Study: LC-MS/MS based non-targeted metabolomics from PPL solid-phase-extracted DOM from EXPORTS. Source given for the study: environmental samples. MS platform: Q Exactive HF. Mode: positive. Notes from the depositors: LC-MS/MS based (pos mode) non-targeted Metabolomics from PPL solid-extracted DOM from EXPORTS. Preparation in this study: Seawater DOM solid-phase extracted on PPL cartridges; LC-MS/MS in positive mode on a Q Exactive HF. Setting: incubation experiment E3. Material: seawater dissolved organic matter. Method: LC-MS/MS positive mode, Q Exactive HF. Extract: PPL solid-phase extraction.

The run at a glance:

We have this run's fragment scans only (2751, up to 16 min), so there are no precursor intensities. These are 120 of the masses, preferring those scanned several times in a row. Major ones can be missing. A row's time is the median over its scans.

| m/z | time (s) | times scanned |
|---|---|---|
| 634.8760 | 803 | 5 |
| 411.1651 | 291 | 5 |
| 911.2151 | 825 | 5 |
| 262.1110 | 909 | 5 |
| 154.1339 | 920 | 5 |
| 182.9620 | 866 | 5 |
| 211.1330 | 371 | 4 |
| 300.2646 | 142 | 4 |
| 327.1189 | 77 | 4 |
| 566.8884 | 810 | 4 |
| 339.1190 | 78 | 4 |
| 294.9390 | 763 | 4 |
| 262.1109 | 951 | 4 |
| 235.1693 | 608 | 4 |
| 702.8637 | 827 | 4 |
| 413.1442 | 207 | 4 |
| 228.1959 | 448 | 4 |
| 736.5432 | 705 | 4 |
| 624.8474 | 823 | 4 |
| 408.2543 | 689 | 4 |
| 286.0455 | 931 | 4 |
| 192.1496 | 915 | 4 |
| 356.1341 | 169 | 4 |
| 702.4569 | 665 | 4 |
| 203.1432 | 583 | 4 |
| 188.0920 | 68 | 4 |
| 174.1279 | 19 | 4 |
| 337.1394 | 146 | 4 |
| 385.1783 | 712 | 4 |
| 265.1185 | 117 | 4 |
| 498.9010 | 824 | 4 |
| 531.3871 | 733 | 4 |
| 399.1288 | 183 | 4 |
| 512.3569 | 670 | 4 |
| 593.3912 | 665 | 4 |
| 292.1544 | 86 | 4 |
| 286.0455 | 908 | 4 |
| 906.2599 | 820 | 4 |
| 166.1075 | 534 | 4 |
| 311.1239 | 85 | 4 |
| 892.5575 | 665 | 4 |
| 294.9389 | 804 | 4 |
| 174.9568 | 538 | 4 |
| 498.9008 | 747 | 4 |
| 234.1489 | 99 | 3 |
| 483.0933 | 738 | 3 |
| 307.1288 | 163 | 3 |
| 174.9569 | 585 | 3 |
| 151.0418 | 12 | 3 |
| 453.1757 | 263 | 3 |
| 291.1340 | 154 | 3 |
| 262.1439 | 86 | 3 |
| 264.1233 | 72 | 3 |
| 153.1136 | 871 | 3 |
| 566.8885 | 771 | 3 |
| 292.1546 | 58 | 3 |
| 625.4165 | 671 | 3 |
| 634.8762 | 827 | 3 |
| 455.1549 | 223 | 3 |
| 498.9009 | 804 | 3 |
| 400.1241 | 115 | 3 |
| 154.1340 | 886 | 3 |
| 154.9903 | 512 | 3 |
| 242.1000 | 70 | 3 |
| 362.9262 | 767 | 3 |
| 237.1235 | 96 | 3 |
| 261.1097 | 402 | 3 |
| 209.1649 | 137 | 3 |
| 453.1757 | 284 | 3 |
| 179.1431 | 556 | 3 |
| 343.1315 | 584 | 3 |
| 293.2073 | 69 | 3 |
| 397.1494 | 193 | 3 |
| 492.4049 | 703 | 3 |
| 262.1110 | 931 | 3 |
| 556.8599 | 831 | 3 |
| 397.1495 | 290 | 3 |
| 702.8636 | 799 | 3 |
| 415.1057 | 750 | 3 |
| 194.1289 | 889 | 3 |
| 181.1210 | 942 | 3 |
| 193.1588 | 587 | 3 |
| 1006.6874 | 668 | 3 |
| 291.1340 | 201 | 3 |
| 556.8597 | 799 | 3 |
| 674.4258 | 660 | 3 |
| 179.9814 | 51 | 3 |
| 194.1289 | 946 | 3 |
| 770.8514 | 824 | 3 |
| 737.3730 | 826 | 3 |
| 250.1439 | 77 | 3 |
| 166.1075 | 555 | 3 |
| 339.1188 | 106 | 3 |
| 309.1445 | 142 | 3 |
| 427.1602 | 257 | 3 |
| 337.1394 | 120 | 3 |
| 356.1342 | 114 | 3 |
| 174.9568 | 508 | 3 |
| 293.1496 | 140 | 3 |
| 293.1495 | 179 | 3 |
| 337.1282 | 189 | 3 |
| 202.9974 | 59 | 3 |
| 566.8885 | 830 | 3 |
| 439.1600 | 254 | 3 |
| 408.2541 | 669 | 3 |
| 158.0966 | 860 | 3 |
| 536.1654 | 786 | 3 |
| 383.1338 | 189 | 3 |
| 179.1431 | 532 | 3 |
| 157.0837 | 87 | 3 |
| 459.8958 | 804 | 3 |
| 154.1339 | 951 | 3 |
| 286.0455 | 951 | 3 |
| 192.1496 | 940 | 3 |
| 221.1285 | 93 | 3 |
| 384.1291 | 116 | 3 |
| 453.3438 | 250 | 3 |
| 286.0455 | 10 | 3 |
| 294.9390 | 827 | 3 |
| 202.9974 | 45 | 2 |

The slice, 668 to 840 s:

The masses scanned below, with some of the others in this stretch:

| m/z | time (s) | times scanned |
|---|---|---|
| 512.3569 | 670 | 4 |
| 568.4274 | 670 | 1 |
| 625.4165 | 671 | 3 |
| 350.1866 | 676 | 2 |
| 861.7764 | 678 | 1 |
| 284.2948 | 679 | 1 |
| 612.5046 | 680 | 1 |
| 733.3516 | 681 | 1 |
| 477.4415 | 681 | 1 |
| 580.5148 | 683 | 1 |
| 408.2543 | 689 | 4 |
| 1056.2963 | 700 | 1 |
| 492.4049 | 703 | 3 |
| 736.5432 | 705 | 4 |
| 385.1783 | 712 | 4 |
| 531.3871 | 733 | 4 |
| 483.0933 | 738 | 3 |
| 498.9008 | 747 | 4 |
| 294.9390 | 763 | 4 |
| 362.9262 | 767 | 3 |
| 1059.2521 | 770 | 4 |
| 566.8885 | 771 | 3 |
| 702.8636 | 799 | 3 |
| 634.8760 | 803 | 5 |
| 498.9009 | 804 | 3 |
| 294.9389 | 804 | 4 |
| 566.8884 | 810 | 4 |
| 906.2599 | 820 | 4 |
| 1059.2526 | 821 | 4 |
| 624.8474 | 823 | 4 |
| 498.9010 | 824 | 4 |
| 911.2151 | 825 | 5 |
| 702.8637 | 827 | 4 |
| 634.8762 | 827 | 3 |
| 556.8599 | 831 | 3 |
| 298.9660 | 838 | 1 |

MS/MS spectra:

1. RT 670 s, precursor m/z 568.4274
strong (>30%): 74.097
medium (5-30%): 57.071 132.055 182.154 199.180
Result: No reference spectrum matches. Formula: undetermined. By mass alone: 74.097 C4H12N+, 57.071 C4H9+.

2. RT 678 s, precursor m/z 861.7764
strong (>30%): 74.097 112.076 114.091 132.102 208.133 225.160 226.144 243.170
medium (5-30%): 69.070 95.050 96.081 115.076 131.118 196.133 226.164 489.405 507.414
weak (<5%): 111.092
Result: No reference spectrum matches. Formula: undetermined. By mass alone: 132.102 C6H14NO2+, 131.118 C6H15N2O+, 115.076 C6H11O2+, 114.091 C6H12NO+, 112.076 C6H10NO+, 96.081 C6H10N+, 95.050 C6H7O+, 74.097 C4H12N+, 69.070 C5H9+.

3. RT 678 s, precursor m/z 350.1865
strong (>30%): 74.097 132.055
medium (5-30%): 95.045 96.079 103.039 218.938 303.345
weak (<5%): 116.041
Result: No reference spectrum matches. Formula: undetermined. By mass alone: 103.039 C4H7O3+, 74.097 C4H12N+.

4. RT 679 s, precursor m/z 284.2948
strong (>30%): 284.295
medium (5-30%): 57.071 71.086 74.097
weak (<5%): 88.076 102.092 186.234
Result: Ion C18H38NO+, likely [M+H]+ of C18H37NO; structure open. (p = 0.95).
Peak assignments: 284.295 = C18H38NO+ precursor; 102.092 = C5H12NO+; 88.076 = C4H10NO+; 74.097 = C4H12N+; 71.086 = C5H11+; 57.071 = C4H9+
Chance of each structure for C18H37NO [M+H]+: N,N-diethyltetradecanamide, CCCCCCCCCCCCCC(=O)N(CC)CC, p=42%; not listed, p=58%

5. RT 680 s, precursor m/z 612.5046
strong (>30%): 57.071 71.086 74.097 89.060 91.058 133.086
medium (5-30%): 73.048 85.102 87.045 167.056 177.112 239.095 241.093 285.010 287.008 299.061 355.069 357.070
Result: The ion is C32H70NO9+. (p = 0.94).
Peak assignments: 241.093 = C8H17O8+; 167.056 = C5H11O6+; 87.045 = C4H7O2+; 85.102 = C6H13+; 71.086 = C5H11+; 57.071 = C4H9+

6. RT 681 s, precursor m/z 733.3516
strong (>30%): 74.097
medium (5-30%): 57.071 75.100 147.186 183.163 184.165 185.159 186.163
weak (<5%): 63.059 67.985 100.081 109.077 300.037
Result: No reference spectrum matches. Formula: undetermined. By mass alone: 74.097 C4H12N+, 57.071 C4H9+.

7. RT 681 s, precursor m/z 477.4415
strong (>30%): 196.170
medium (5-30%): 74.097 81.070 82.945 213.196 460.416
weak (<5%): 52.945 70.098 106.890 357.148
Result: Tentative composition C30H57N2O2+. (p = 0.84).
Peak assignments: 460.416 = C30H54NO2+ (NH3 lost); 196.170 = C12H22NO+; 81.070 = C6H9+; 74.097 = C4H12N+

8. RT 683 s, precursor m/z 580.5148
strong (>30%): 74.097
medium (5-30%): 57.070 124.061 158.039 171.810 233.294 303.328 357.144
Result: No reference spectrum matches. Formula: undetermined. By mass alone: 74.097 C4H12N+, 57.070 C4H9+.

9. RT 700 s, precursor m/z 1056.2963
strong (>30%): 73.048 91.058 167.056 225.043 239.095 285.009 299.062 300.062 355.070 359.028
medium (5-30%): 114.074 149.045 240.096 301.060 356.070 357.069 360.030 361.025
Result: Reads as siloxane background ion. (p = 0.95)

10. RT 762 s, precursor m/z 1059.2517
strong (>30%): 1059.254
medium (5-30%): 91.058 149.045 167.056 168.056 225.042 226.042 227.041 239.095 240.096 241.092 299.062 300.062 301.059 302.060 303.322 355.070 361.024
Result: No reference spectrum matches. Formula: undetermined. By mass alone: 168.056 C10H6N3+, 149.045 C5H9O5+.

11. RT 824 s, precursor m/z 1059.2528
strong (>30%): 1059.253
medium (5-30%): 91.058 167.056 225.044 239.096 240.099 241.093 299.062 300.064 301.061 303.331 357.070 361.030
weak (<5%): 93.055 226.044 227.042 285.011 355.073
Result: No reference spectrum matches. Formula: undetermined. By mass alone: 93.055 C3H9O3+.

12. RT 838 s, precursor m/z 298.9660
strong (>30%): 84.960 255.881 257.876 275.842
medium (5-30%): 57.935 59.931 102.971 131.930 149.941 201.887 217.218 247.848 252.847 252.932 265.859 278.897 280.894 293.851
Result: Reads as inorganic or metal-containing ion. (p = 0.65)

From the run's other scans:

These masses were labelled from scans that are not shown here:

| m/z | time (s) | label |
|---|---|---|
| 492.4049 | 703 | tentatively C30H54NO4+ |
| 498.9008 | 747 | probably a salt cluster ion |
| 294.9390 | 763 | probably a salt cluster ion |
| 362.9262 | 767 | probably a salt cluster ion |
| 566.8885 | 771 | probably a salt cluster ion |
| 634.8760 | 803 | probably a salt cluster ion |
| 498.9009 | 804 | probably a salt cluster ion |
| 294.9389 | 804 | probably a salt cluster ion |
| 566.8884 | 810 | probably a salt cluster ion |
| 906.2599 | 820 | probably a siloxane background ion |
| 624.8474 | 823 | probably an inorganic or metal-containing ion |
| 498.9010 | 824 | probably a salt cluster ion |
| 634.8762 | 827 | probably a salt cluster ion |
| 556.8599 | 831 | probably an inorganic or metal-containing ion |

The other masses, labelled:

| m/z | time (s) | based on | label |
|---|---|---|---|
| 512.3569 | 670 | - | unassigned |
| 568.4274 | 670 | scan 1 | unassigned |
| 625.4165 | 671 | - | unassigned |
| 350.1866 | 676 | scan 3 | unassigned |
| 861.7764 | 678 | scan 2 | unassigned |
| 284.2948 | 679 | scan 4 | probably C18H37NO [M+H]+ |
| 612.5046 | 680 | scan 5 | C32H70NO9+ |
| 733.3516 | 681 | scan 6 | unassigned |
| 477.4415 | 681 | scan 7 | tentatively C30H57N2O2+ |
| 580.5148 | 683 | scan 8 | unassigned |
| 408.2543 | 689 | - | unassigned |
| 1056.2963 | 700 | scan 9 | probably a siloxane background ion |
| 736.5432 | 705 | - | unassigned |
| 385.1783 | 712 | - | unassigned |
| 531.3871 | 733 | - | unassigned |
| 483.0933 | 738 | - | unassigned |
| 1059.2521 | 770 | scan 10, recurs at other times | unassigned (perhaps background, or a peak's tail) |
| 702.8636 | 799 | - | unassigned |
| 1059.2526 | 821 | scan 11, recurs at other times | unassigned (perhaps background, or a peak's tail) |
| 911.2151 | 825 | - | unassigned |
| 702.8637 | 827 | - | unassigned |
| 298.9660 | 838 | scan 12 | probably an inorganic or metal-containing ion |